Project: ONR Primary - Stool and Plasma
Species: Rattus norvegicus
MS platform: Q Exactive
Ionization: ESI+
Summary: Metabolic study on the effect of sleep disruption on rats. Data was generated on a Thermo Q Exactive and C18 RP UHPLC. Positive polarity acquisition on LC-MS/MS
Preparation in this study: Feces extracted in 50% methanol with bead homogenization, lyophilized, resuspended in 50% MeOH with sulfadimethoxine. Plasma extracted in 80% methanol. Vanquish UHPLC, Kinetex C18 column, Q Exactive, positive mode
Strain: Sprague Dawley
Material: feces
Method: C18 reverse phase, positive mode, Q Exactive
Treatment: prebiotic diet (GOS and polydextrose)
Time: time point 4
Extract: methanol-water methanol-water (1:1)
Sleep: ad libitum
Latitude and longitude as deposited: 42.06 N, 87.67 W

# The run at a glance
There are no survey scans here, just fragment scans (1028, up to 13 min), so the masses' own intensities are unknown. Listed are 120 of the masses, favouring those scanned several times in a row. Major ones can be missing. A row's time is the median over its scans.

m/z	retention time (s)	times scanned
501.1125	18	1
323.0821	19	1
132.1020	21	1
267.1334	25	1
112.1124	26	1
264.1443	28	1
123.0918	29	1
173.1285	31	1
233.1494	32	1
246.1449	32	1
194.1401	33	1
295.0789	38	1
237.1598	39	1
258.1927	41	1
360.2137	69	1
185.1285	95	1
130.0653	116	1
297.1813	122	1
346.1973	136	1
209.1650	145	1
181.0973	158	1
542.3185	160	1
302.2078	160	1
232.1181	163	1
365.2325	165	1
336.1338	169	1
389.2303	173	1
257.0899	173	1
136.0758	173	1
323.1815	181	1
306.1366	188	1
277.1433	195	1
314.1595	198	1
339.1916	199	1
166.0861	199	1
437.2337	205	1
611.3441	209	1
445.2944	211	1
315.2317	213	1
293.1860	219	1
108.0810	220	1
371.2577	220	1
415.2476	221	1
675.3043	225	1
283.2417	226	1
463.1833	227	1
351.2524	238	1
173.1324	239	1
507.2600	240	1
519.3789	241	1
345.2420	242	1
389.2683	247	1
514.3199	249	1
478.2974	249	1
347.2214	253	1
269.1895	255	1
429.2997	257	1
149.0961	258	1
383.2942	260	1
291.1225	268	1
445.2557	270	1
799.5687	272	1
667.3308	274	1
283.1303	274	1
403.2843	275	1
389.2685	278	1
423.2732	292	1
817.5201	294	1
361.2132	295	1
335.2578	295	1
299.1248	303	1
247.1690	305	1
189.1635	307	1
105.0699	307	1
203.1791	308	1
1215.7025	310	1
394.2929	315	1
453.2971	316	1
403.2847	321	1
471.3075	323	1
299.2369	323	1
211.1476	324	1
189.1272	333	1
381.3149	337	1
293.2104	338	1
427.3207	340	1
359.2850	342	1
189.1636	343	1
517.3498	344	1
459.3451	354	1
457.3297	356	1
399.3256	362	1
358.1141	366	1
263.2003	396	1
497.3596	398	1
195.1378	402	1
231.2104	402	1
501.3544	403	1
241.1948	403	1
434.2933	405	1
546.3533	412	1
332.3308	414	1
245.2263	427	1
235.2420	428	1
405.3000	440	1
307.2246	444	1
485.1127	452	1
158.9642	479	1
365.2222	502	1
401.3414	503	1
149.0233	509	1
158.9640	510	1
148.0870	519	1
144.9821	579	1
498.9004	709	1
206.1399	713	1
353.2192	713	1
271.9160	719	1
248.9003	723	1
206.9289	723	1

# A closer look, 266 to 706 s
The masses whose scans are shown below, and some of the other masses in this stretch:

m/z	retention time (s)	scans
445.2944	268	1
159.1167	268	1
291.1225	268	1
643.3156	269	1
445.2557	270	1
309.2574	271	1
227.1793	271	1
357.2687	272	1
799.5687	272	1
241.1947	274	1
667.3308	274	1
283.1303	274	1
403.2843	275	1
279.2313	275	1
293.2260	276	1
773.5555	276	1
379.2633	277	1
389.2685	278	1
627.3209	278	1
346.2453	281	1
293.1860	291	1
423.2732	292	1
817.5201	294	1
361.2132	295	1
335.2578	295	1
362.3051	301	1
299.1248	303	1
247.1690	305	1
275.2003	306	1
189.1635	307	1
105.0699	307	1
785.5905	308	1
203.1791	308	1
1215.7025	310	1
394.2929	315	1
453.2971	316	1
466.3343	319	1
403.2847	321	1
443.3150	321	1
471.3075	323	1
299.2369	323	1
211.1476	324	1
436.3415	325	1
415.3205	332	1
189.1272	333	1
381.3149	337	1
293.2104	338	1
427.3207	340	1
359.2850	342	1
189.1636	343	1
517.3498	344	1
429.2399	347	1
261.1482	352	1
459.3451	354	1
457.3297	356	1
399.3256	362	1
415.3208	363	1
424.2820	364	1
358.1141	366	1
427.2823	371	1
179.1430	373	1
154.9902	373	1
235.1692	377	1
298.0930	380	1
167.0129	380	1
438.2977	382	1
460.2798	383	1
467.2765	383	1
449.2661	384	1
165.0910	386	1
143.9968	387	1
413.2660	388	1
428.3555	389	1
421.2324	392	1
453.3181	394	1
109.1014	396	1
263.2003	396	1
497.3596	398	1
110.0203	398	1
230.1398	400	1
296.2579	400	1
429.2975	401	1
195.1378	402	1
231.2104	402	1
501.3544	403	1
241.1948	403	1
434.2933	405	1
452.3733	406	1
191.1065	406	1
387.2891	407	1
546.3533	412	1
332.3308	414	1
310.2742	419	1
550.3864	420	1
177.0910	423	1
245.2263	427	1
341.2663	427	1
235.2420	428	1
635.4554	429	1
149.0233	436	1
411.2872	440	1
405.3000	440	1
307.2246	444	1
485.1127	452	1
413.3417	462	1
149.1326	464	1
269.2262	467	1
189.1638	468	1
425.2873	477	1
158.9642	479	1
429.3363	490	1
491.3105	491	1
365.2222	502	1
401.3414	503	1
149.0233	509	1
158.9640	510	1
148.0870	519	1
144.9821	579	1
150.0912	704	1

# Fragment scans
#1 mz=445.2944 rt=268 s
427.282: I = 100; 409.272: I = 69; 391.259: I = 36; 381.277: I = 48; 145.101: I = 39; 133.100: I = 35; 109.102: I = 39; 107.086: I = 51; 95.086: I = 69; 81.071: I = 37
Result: Ion formula C27H41O5+; adduct and structure open. This scan alone may not settle the call. Confidence 0.95.
Annotated peaks:
- 81.071 C6H9+
- 95.086 C7H11+
- 107.086 C8H11+
- 109.102 C8H13+
- 145.101 C11H13+

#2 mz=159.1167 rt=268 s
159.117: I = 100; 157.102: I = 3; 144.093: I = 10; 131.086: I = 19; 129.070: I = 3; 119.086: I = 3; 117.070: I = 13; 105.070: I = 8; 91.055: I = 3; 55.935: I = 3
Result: Ion formula C12H15+; adduct and structure open. Confidence 1.00.
Annotated peaks:
- 91.055 C7H7+ (loss of C5H8)
- 105.070 C8H9+ (loss of C4H6)
- 117.070 C9H9+ (loss of C3H6)
- 119.086 C9H11+ (loss of C3H4)
- 129.070 C10H9+ (loss of C2H6)
- 131.086 C10H11+ (loss of C2H4)
- 144.093 C11H12+•
- 159.117 C12H15+ (precursor)

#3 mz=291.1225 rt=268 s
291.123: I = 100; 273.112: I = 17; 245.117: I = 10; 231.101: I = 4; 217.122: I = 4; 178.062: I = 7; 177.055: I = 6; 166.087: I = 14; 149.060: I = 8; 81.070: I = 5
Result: Ion formula C16H19O5+; adduct and structure open. Confidence 0.99.
Annotated peaks:
- 81.070 C6H9+
- 149.060 C9H9O2+ (loss of C7H10O3)
- 177.055 C10H9O3+ (loss of C6H10O2)
- 178.062 C10H10O3+•
- 217.122 C14H17O2+ (loss of C2H2O3)
- 231.101 C14H15O3+ (loss of C2H4O2)
- 245.117 C15H17O3+ (loss of CH2O2)
- 273.112 C16H17O4+ (loss of H2O)
- 291.123 C16H19O5+ (precursor)

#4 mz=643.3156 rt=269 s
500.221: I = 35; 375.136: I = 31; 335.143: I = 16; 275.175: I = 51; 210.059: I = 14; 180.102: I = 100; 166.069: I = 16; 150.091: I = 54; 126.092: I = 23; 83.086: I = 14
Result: C33H47N4O7S+; most likely C33H46N4O7S as [M+H]+. No structure assigned. Confidence 0.76.
Annotated peaks:
- 83.086 C6H11+
- 126.092 C7H12NO+
- 150.091 C9H12NO+
- 166.069 C9H12NS+
- 180.102 C10H14NO2+
- 210.059 C10H12NO2S+
- 275.175 C16H23N2O2+
- 375.136 C16H25NO7S+•
- 500.221 C26H34N3O5S+ (loss of C7H13NO2)

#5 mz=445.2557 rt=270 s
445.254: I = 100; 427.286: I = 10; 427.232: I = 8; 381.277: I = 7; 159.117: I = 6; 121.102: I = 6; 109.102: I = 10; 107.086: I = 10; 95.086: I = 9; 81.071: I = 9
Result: Fragments with one fitting formula: 159.117 C12H15+, 121.102 C9H13+, 109.102 C8H13+, 107.086 C8H11+, 95.086 C7H11+, 81.071 C6H9+. Formula: undetermined. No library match.

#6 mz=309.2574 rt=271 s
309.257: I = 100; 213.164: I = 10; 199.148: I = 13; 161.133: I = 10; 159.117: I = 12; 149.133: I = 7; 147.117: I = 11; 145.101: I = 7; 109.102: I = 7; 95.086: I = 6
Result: Tentative composition C23H33+. The call may need more than this one scan. Confidence 0.59.
Annotated peaks:
- 95.086 C7H11+
- 109.102 C8H13+
- 145.101 C11H13+ (loss of C12H20)
- 147.117 C11H15+ (loss of C12H18)
- 149.133 C11H17+ (loss of C12H16)
- 159.117 C12H15+ (loss of C11H18)
- 161.133 C12H17+ (loss of C11H16)
- 199.148 C15H19+ (loss of C8H14)
- 213.164 C16H21+ (loss of C7H12)
- 309.257 C23H33+ (precursor)

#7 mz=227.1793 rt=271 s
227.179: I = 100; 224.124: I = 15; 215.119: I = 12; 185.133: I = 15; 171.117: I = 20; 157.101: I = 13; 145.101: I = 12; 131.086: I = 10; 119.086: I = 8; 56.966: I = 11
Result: Tentative composition C17H23+. Confidence 0.65.
Annotated peaks:
- 119.086 C9H11+ (loss of C8H12)
- 131.086 C10H11+ (loss of C7H12)
- 145.101 C11H13+ (loss of C6H10)
- 157.101 C12H13+ (loss of C5H10)
- 171.117 C13H15+ (loss of C4H8)
- 185.133 C14H17+ (loss of C3H6)
- 227.179 C17H23+ (precursor)

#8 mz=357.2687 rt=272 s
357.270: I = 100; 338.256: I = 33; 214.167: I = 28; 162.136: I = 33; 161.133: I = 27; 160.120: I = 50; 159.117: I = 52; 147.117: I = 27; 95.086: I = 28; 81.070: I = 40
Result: Fragments with one fitting formula: 147.117 C11H15+, 95.086 C7H11+, 81.070 C6H9+. Formula: undetermined. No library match.

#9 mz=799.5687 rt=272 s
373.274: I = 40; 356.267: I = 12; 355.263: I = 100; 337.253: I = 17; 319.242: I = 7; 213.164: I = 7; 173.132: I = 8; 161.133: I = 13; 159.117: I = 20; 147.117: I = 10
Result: Tentative composition C48H79O9+. Another ion of the same compound would help confirm this. Confidence 0.63.
Annotated peaks:
- 147.117 C11H15+
- 159.117 C12H15+
- 161.133 C12H17+
- 173.132 C13H17+
- 213.164 C16H21+
- 319.242 C24H31+
- 337.253 C24H33O+
- 355.263 C24H35O2+
- 373.274 C24H37O3+

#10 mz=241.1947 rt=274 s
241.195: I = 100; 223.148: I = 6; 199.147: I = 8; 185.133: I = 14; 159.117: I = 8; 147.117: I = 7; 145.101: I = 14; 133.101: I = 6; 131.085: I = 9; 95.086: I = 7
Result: C18H25+; most likely C18H28O2 as [M+H-2H2O]+. No structure assigned. Confidence 0.81.
Annotated peaks:
- 95.086 C7H11+ (loss of C11H14)
- 131.085 C10H11+ (loss of C8H14)
- 133.101 C10H13+ (loss of C8H12)
- 145.101 C11H13+ (loss of C7H12)
- 147.117 C11H15+ (loss of C7H10)
- 159.117 C12H15+ (loss of C6H10)
- 185.133 C14H17+ (loss of C4H8)
- 241.195 C18H25+ (precursor)
Candidates, with the chance of each:
- 0.21 19 norandrosterone, CC12CCC3C4CCC(O)CC4CCC3C1CCC2=O as [M+H-2H2O]+
- 0.08 CC1=C2CCC3C4=C(CCC3C2CC1)CC(O)CC4 as [M+H-H2O]+
- 0.03 CC12CCC3C4=C(CCCC4)CCC3C1CCC2=O as [M+H-H2O]+
- 0.68 something else

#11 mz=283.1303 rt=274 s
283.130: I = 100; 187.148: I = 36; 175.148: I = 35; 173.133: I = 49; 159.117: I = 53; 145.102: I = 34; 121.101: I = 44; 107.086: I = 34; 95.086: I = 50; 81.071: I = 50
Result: Tentative composition C16H20NaO3+. Another ion of the same compound would help confirm this. Confidence 0.68.
Annotated peaks:
- 81.071 C6H9+
- 95.086 C7H11+ (loss of C9H9NaO3)
- 107.086 C8H11+ (loss of C8H9NaO3)
- 121.101 C9H13+ (loss of C7H7NaO3)
- 145.102 C11H13+ (loss of C5H7NaO3)
- 159.117 C12H15+ (loss of C4H5NaO3)
- 173.133 C13H17+ (loss of C3H3NaO3)
- 175.148 C13H19+ (loss of C3HNaO3)
- 187.148 C14H19+ (loss of C2HNaO3)
- 283.130 C16H20NaO3+ (precursor)

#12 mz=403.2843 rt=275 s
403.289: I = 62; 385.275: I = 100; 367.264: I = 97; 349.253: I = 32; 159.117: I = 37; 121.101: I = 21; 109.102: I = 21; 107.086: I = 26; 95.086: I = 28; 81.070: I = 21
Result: Level 3: related to the [M+H-2H2O]+ ion of Muricholic acid, CC(CCC(=O)O)C1CCC2C3C(O)C(O)C4CC(O)CCC4(C)C3CCC12C, with +CH2O (+30.0106 Da). 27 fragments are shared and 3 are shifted. That gives C25H39O4+. The formula is firmer than the structure.
Annotated peaks:
- 81.070 C6H9+
- 95.086 C7H11+
- 107.086 C8H11+
- 109.102 C8H13+
- 121.101 C9H13+
- 159.117 C12H15+
- 349.253 C25H33O+ (loss of 3 H2O)
- 367.264 C25H35O2+ (loss of 2 H2O)
- 385.275 C25H37O3+ (loss of H2O)
- 403.289 C25H39O4+ (precursor)

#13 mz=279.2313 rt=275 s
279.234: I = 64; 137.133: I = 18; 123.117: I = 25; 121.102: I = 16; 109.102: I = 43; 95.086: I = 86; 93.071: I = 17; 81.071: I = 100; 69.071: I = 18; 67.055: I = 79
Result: C18H30O2, seen as [M+H]+: FA 18:3.
Annotated peaks:
- 67.055 C5H7+
- 69.071 C5H9+
- 81.071 C6H9+ (loss of C12H22O2)
- 93.071 C7H9+ (loss of C11H22O2)
- 95.086 C7H11+ (loss of C11H20O2)
- 109.102 C8H13+ (loss of C10H18O2)
- 121.102 C9H13+ (loss of C9H18O2)
- 123.117 C9H15+ (loss of C9H16O2)
- 137.133 C10H17+ (loss of C8H14O2)
- 279.234 C18H31O2+ (precursor)

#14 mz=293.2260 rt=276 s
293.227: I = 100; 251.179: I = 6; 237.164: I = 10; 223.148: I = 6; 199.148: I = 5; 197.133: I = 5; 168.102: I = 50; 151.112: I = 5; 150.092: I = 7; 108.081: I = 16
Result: Ion formula C22H29+; adduct and structure open. Another ion of the same compound would help confirm this.

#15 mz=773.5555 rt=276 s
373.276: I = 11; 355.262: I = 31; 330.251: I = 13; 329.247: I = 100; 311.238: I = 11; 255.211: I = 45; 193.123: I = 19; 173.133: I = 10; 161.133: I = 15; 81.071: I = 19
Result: Fragments with one fitting formula: 173.133 C13H17+, 161.133 C12H17+, 81.071 C6H9+. Formula: undetermined. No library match.

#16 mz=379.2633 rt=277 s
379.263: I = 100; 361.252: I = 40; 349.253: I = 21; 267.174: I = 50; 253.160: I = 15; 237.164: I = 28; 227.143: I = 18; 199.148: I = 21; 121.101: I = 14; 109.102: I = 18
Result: Precursor loses CH2O to 349.253. Fragments with one fitting formula: 121.101 C9H13+, 109.102 C8H13+. Formula: undetermined. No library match.

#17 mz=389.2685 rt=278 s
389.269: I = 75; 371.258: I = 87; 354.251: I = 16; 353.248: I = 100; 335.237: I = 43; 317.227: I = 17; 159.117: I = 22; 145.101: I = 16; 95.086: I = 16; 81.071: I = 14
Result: C24H37O4+; most likely C24H40O6 as [M+H-2H2O]+. No structure assigned. Confidence 0.82. Likely class: Steroids and steroid derivatives.
Annotated peaks:
- 81.071 C6H9+
- 95.086 C7H11+
- 145.101 C11H13+
- 159.117 C12H15+
- 317.227 C24H29+
- 335.237 C24H31O+ (loss of 3 H2O)
- 353.248 C24H33O2+ (loss of 2 H2O)
- 371.258 C24H35O3+ (loss of H2O)
- 389.269 C24H37O4+ (precursor)
Candidates, with the chance of each:
- 0.11 3beta,7alpha,12alpha-Trihydroxychol-5-en-24-oic Acid, CC(CCC(=O)O)C1CCC2C3C(O)C=C4CC(O)CCC4(C)C3CC(O)C12C as [M+H-H2O]+
- 0.05 CC(CCC(=O)O)C1CCC2C3C(O)C(O)C4CC(O)CCC4(C)C3CC(O)C12C as [M+H-2H2O]+
- 0.04 CC(CCC(=O)O)C1CCC2C3C(=O)C(O)C4CC(O)CCC4(C)C3CCC12C as [M+H-H2O]+
- 0.80 something else

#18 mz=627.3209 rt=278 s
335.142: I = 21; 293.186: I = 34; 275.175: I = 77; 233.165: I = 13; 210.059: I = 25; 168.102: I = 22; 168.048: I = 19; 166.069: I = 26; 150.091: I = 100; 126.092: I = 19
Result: Tentative composition C33H47N4O6S+. Confidence 0.81.
Annotated peaks:
- 126.092 C7H12NO+
- 150.091 C9H12NO+
- 166.069 C9H12NS+
- 168.048 C8H10NOS+
- 168.102 C9H14NO2+
- 210.059 C10H12NO2S+
- 233.165 C14H21N2O+
- 275.175 C16H23N2O2+
- 293.186 C16H25N2O3+

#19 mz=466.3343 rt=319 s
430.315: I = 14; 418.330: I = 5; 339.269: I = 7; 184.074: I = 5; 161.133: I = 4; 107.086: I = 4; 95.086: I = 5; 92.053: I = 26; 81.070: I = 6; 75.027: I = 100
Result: C27H48NO3S+; most likely C27H47NO3S as [M+H]+. No structure assigned. Confidence 0.83. Likely class: Steroids and steroid derivatives.
Annotated peaks:
- 75.027 C3H7S+
- 81.070 C6H9+
- 92.053 C3H10NS+
- 95.086 C7H11+
- 107.086 C8H11+
- 161.133 C12H17+
- 339.269 C24H35O+
- 430.315 C27H44NOS+ (loss of 2 H2O)
Candidates for C27H47NO3S [M+H]+, with the chance of each:
- 0.16 CSCCNC(=O)CCC(C)C1CCC2C3CCC4CC(O)CCC4(C)C3CC(O)C12C
- 0.11 CSCCNC(=O)CCC(C)C1CCC2C3C(O)CC4CC(O)CCC4(C)C3CCC12C
- 0.03 CSCCNC(=O)CCC(C)C1CCC2C3CC(O)C4CC(O)CCC4(C)C3CCC12C (in silico)
- 0.70 something else

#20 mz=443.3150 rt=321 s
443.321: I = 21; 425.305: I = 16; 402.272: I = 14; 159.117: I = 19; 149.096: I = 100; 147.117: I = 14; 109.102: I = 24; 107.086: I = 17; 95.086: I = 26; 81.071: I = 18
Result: Tentative composition C28H43O4+. Confidence 0.50.
Annotated peaks:
- 81.071 C6H9+
- 95.086 C7H11+
- 107.086 C8H11+
- 109.102 C8H13+
- 147.117 C11H15+
- 149.096 C10H13O+
- 159.117 C12H15+
- 425.305 C28H41O3+ (loss of H2O)
- 443.321 C28H43O4+ (precursor)

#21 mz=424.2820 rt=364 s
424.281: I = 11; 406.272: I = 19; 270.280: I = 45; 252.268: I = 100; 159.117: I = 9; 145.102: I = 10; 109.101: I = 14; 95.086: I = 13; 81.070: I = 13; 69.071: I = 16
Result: C20H43NO6P+; most likely C20H42NO6P as [M+H]+. No structure assigned. Confidence 0.85. Likely class: Glycerophospholipids.
Annotated peaks:
- 69.071 C5H9+
- 81.070 C6H9+
- 95.086 C7H11+
- 109.101 C8H13+
- 145.102 C11H13+
- 159.117 C12H15+
- 252.268 C17H34N+ (loss of C3H9O6P)
- 270.280 C17H36NO+ (loss of C3H7O5P)
- 406.272 C20H41NO5P+ (loss of H2O)
- 424.281 C20H43NO6P+ (precursor)

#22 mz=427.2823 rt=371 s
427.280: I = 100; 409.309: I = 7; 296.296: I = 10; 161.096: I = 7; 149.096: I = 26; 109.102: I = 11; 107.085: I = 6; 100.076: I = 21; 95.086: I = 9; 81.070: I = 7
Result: C25H40NaO4+; most likely C25H40O4 as [M+Na]+. No structure assigned. This scan alone may not settle the call. Confidence 0.72.
Annotated peaks:
- 81.070 C6H9+
- 95.086 C7H11+
- 107.085 C8H11+
- 109.102 C8H13+
- 149.096 C10H13O+
- 161.096 C11H13O+
- 427.280 C25H40NaO4+ (precursor)

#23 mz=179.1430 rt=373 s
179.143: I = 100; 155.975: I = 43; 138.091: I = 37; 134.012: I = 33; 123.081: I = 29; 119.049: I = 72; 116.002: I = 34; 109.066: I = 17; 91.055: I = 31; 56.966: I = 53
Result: C12H19O+; most likely C12H18O as [M+H]+. No structure assigned.

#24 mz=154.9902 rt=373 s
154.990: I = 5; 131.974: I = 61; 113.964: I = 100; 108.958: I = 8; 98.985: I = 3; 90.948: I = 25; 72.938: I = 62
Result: Reads as inorganic or metal-containing ion. Confidence 0.80.

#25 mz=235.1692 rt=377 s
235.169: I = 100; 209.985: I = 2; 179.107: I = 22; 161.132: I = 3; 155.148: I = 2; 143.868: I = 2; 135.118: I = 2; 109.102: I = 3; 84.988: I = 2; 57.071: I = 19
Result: [M+H]+ of C15H22O2, probably 3,5-Ditert-butyl-4-hydroxybenzaldehyde, CC(C)(C)c1cc(C=O)cc(C(C)(C)C)c1O. Confidence 0.85.
Annotated peaks:
- 57.071 C4H9+ (loss of C11H14O2)
- 109.102 C8H13+ (loss of C7H10O2)
- 161.132 C12H17+ (loss of C3H6O2)
- 179.107 C11H15O2+ (loss of C4H8)
- 235.169 C15H23O2+ (precursor)
Candidates for C15H22O2 [M+H]+, with the chance of each:
- 0.85 3,5-Ditert-butyl-4-hydroxybenzaldehyde, CC(C)(C)c1cc(C=O)cc(C(C)(C)C)c1O
- 0.06 3,5-Di-tert-butylsalicylaldehyde, CC(C)(C)c1cc(C=O)c(O)c(C(C)(C)C)c1
- 0.09 something else

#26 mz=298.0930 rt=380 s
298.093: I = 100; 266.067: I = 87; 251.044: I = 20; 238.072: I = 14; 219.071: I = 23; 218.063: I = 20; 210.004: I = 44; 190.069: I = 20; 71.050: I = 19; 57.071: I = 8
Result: C14H20NO2S2+; most likely C14H19NO2S2 as [M+H]+. No structure assigned. Confidence 0.85.
Annotated peaks:
- 57.071 C4H9+
- 71.050 C4H7O+
- 190.069 C11H12NS+ (loss of C3H8O2S)
- 210.004 C9H8NOS2+ (loss of C5H12O)
- 218.063 C12H12NOS+
- 219.071 C12H13NOS+•
- 238.072 C12H16NS2+ (loss of C2H4O2)
- 251.044 C12H13NOS2+•
- 266.067 C13H16NOS2+ (loss of CH4O)
- 298.093 C14H20NO2S2+ (precursor)

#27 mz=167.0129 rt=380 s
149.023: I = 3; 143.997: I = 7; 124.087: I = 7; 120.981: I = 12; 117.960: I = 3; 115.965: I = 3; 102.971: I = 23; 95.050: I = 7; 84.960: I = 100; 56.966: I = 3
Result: Reads as inorganic or metal-containing ion. Confidence 0.80.

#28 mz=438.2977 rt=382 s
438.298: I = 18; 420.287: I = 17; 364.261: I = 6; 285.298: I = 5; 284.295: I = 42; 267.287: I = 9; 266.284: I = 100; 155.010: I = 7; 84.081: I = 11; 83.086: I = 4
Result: [M+H]+ of LPE O-16:1, C21H44NO6P; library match, given at the level the spectrum supports.
Annotated peaks:
- 83.086 C6H11+
- 84.081 C5H10N+
- 155.010 C3H8O5P+
- 266.284 C18H36N+ (loss of C3H9O6P)
- 284.295 C18H38NO+ (loss of C3H7O5P)
- 364.261 C18H39NO4P+ (loss of C3H6O2)
- 420.287 C21H43NO5P+ (loss of H2O)
- 438.298 C21H45NO6P+ (precursor)

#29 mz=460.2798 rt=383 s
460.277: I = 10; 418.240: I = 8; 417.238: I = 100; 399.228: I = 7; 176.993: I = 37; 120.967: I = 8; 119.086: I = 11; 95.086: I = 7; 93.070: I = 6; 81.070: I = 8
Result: Elutes with scan 28, and together they fit one molecule, C21H44NO6P, as [M+H]+ there and [M+Na]+ here. Tentatively the lipid LPE O-16:1 (C21H44NO6P, [M+Na]+). Confidence 0.53.
Annotated peaks:
- 81.070 C6H9+
- 93.070 C7H9+
- 95.086 C7H11+
- 119.086 C9H11+
- 176.993 C3H7NaO5P+
- 399.228 C19H37NaO5P+ (loss of C2H7NO)
- 417.238 C19H39NaO6P+ (loss of C2H5N)
- 460.277 C21H44NNaO6P+ (precursor)

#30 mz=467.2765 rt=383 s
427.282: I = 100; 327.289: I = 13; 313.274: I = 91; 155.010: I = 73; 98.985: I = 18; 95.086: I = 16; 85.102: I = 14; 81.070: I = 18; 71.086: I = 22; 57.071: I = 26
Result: Tentatively the lipid LPG 16:0 (C22H45O9P, [M+H-H2O]+). Confidence 0.60.
Annotated peaks:
- 57.071 C4H9+
- 71.086 C5H11+
- 81.070 C6H9+
- 85.102 C6H13+
- 95.086 C7H11+
- 98.985 H4O4P+
- 155.010 C3H8O5P+
- 313.274 C19H37O3+ (loss of C3H7O5P)
- 327.289 C20H39O3+ (loss of C2H5O5P)

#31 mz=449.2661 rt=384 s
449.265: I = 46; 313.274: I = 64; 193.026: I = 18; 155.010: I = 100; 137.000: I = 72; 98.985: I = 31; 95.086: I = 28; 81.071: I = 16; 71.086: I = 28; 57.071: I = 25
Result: Elutes with scan 30, and the two masses fit one molecule, C22H45O9P, as [M+H-H2O]+ there and [M+H-2H2O]+ here. That would make the ion C22H42O7P+.
Annotated peaks:
- 57.071 C4H9+
- 71.086 C5H11+
- 81.071 C6H9+
- 95.086 C7H11+
- 98.985 H4O4P+
- 137.000 C3H6O4P+
- 155.010 C3H8O5P+
- 193.026 C6H10O5P+
- 313.274 C19H37O3+ (loss of C3H5O4P)
- 449.265 C22H42O7P+ (precursor)

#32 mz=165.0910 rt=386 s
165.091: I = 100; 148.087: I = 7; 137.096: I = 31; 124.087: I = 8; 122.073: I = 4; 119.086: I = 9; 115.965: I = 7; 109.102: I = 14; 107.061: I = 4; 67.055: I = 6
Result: Ion formula C10H13O2+; adduct and structure open. This scan alone may not settle the call. Confidence 0.97.
Annotated peaks:
- 67.055 C5H7+ (loss of C5H6O2)
- 109.102 C8H13+ (loss of C2O2)
- 119.086 C9H11+ (loss of CH2O2)
- 122.073 C8H10O+•
- 137.096 C9H13O+ (loss of CO)
- 165.091 C10H13O2+ (precursor)
Candidates for C10H12O2 [M+H]+, with the chance of each:
- 0.14 CC1=C2CCC(C)C=C2OC1=O
- 0.07 2,4,6-trimethylbenzoic acid, Cc1cc(C)c(C(=O)O)c(C)c1
- 0.03 3,5,5-trimethyl-4H-cyclopenta[b]furan-2-one, CC1=C2CC(C)(C)C=C2OC1=O
- 0.03 3,7-dimethyl-5,6-dihydro-4H-1-benzofuran-2-one, CC1=C2OC(=O)C(C)=C2CCC1
- 0.73 something else

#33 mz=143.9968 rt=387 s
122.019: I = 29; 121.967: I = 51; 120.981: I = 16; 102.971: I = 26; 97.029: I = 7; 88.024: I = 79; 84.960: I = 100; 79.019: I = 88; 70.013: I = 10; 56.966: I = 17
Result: Fragments with one fitting formula: 97.029 C5H5O2+, 79.019 C5H3O+. Formula: undetermined. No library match.

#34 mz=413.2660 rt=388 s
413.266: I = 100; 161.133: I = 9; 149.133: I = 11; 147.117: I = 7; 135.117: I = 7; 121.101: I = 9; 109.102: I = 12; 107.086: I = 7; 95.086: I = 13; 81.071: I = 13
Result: C24H38NaO4+; most likely C24H38O4 as [M+Na]+. No structure assigned. Confidence 0.87.
Annotated peaks:
- 81.071 C6H9+
- 95.086 C7H11+
- 107.086 C8H11+
- 109.102 C8H13+
- 121.101 C9H13+
- 135.117 C10H15+
- 147.117 C11H15+
- 149.133 C11H17+
- 161.133 C12H17+
- 413.266 C24H38NaO4+ (precursor)

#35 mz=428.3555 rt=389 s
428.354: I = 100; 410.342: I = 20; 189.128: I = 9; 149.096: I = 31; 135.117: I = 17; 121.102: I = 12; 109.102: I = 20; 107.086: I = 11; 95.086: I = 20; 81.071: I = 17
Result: Candidate ion formulas, none certain: C25H50NO2S+ 0.78. Top candidate: [M+H]+ of C25H49NO2S. If C25H50NO2S+: fragments: 189.128 C13H17O+, 149.096 C10H13O+, 135.117 C10H15+, 121.102 C9H13+, 109.102 C8H13+, 107.086 C8H11+, 95.086 C7H11+, 81.071 C6H9+. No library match.

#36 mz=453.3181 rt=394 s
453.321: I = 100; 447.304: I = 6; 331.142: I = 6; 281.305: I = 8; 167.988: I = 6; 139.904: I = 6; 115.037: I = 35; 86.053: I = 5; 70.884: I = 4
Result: Ion formula C24H46NaO6+; adduct and structure open. This scan alone may not settle the call.

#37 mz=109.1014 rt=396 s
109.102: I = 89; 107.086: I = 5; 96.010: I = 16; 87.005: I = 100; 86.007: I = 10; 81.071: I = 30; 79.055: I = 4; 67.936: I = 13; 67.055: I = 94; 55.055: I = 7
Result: Ion formula C8H13+; adduct and structure open.

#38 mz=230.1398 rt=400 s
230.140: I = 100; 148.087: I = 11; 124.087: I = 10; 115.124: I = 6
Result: Tentative composition C12H16N5+. Confidence 0.78.
Annotated peaks:
- 124.087 C6H10N3+ (loss of C6H6N2)
- 148.087 C8H10N3+ (loss of C4H6N2)
- 230.140 C12H16N5+ (precursor)

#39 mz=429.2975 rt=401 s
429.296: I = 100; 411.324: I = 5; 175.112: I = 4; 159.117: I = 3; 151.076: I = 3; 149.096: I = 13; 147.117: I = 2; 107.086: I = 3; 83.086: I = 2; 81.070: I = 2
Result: Fragments with one fitting formula: 159.117 C12H15+, 151.076 C9H11O2+, 149.096 C10H13O+, 147.117 C11H15+, 107.086 C8H11+, 83.086 C6H11+, 81.070 C6H9+. Formula: undetermined. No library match.

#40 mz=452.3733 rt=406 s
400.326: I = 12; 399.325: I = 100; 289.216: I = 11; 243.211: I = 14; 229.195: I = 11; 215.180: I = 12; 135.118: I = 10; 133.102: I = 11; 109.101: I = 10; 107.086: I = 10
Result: C27H50NO4+; most likely C27H46O4 as [M+NH4]+. No structure assigned. Confidence 0.89. Likely class: Steroids and steroid derivatives.
Annotated peaks:
- 107.086 C8H11+
- 109.101 C8H13+
- 133.102 C10H13+
- 135.118 C10H15+
- 215.180 C16H23+
- 229.195 C17H25+
- 243.211 C18H27+
- 399.325 C27H43O2+ (loss of 2 H2O + NH3)
Candidates for C27H46O4 [M+NH4]+, with the chance of each:
- 0.29 3beta,7beta-Dihydroxy-5beta-cholestan-26-oic acid, CC(CCCC(C)C1CCC2C3C(O)CC4CC(O)CCC4(C)C3CCC12C)C(=O)O
- 0.10 3beta,12alpha-Dihydroxy-5beta-cholestan-26-oic acid, CC(CCCC(C)C1CCC2C3CCC4CC(O)CCC4(C)C3CC(O)C12C)C(=O)O
- 0.61 something else

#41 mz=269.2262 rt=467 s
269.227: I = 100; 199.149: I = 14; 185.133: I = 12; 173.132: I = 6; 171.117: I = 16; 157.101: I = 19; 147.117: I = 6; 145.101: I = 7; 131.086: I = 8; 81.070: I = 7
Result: Tentatively the lipid FA 20:4 (C20H32O2, [M+H-2H2O]+). Confidence 0.69.
Annotated peaks:
- 81.070 C6H9+ (loss of C14H20)
- 131.086 C10H11+ (loss of C10H18)
- 145.101 C11H13+ (loss of C9H16)
- 147.117 C11H15+ (loss of C9H14)
- 157.101 C12H13+ (loss of C8H16)
- 171.117 C13H15+ (loss of C7H14)
- 173.132 C13H17+ (loss of C7H12)
- 185.133 C14H17+ (loss of C6H12)
- 199.149 C15H19+ (loss of C5H10)
- 269.227 C20H29+ (precursor)

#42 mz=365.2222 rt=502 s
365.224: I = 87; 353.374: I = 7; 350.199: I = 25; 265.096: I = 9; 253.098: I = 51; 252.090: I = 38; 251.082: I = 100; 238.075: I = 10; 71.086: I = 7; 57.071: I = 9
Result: C23H29N2O2+; most likely C23H28N2O2 as [M+H]+. No structure assigned. Confidence 0.94. Likely class: Anthracenes.
Annotated peaks:
- 57.071 C4H9+
- 71.086 C5H11+
- 251.082 C15H11N2O2+ (loss of C8H18)
- 252.090 C15H12N2O2+•
- 253.098 C15H13N2O2+ (loss of C8H16)
- 350.199 C22H26N2O2+•
- 365.224 C23H29N2O2+ (precursor)
Candidates for C23H28N2O2 [M+H]+, with the chance of each:
- 0.47 1-(methylamino)-4-(octylamino)anthracene-9,10-dione, CCCCCCCCNc1ccc(NC)c2c1C(=O)c1ccccc1C2=O
- 0.18 1-(2-ethylhexylamino)-4-(methylamino)anthracene-9,10-dione, CCCCC(CC)CNc1ccc(NC)c2c1C(=O)c1ccccc1C2=O
- 0.35 something else

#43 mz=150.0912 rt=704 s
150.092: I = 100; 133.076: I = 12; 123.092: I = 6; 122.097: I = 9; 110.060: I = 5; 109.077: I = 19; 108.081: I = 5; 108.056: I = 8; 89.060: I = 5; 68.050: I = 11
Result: Tentative composition C9H12NO+.

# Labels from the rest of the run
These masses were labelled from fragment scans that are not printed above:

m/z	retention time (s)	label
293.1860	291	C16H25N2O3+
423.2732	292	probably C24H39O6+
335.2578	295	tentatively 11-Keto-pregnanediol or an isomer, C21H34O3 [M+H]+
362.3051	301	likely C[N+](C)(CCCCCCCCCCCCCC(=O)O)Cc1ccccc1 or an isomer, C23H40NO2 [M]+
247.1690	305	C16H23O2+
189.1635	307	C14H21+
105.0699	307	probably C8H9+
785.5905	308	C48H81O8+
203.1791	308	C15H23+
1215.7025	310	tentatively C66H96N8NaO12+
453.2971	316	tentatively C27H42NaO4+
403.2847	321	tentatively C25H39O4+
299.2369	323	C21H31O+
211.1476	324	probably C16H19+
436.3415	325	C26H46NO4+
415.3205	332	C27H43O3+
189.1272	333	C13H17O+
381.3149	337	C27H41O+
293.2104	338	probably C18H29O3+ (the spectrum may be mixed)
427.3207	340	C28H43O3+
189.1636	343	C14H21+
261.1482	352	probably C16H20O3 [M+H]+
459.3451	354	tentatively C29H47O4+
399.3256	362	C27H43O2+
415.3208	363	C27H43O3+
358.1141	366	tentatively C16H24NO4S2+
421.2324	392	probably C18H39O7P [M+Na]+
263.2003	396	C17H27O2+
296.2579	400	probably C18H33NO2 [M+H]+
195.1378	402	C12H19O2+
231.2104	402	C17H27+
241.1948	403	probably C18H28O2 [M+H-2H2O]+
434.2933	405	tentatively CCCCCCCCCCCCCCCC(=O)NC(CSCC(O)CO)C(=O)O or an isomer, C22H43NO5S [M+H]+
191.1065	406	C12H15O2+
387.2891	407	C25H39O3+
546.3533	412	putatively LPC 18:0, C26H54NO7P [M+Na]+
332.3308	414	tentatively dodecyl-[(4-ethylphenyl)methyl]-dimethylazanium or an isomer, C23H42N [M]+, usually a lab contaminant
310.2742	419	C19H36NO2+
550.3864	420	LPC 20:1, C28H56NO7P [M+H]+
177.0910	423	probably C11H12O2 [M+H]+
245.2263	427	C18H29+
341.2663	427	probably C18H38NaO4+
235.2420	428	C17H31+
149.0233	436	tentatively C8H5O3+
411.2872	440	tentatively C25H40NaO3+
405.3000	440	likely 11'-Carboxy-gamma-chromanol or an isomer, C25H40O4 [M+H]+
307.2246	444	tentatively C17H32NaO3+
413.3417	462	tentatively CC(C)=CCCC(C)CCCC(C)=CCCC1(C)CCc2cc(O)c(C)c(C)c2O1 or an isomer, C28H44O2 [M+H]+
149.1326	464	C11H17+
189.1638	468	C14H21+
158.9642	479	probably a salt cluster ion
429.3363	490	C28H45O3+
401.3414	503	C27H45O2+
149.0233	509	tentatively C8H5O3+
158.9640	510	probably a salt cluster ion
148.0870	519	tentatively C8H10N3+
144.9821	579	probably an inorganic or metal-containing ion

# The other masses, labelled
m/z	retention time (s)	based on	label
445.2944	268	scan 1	probably C27H41O5+
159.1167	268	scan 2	C12H15+
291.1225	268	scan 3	C16H19O5+
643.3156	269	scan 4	probably C33H46N4O7S [M+H]+
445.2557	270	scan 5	no label
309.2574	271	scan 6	tentatively C23H33+
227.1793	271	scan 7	tentatively C17H23+
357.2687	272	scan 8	no label
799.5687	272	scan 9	tentatively C48H79O9+
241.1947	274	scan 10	probably C18H28O2 [M+H-2H2O]+
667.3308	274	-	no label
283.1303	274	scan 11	tentatively C16H20NaO3+
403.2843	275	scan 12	C25H39O4+
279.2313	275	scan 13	putatively FA 18:3, C18H30O2 [M+H]+
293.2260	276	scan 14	probably C22H29+
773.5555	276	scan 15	no label
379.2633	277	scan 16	no label
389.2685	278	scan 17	probably C24H40O6 [M+H-2H2O]+
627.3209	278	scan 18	tentatively C33H47N4O6S+
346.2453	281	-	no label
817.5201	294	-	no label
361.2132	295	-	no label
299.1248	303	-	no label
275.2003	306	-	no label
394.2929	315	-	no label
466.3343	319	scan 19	probably C27H47NO3S [M+H]+
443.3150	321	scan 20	tentatively C28H43O4+
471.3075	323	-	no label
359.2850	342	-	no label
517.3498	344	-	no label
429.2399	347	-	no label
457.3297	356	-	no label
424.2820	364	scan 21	probably C20H42NO6P [M+H]+
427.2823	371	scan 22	probably C25H40O4 [M+Na]+
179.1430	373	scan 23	probably C12H18O [M+H]+
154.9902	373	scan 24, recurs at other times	probably an inorganic or metal-containing ion (perhaps background, or a peak's tail)
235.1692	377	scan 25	likely 3,5-Ditert-butyl-4-hydroxybenzaldehyde, C15H22O2 [M+H]+, usually a lab contaminant
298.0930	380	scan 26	probably C14H19NO2S2 [M+H]+
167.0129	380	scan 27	probably an inorganic or metal-containing ion
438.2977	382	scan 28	putatively LPE O-16:1, C21H44NO6P [M+H]+
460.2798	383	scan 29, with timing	probably [M+Na]+ of the molecule that gives 438.2977 (putatively LPE O-16:1)
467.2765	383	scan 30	tentatively LPG 16:0, C22H45O9P [M+H-H2O]+
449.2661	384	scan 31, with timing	probably [M+H-2H2O]+ of the molecule that gives 467.2765 (tentatively LPG 16:0)
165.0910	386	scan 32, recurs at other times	probably C10H13O2+ (perhaps background, or a peak's tail)
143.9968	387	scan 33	no label
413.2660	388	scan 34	probably C24H38O4 [M+Na]+
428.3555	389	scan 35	no label
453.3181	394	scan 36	probably C24H46NaO6+
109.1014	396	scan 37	probably C8H13+
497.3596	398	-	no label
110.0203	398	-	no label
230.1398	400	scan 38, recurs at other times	tentatively C12H16N5+ (perhaps background, or a peak's tail)
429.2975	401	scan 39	no label
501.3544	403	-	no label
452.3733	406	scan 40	probably C27H46O4 [M+NH4]+
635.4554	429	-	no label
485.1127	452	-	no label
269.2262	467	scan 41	tentatively FA 20:4, C20H32O2 [M+H-2H2O]+
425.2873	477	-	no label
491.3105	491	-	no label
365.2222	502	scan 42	probably C23H28N2O2 [M+H]+
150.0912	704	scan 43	tentatively C9H12NO+

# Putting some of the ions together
- At 382 s, 2 masses probably come from one molecule, putatively LPE O-16:1 (C21H44NO6P): 438.2977 [M+H]+ and 460.2798 [M+Na]+.
- At 383 s, 2 masses probably come from one molecule, tentatively LPG 16:0 (C22H45O9P): 467.2765 [M+H-H2O]+ and 449.2661 [M+H-2H2O]+.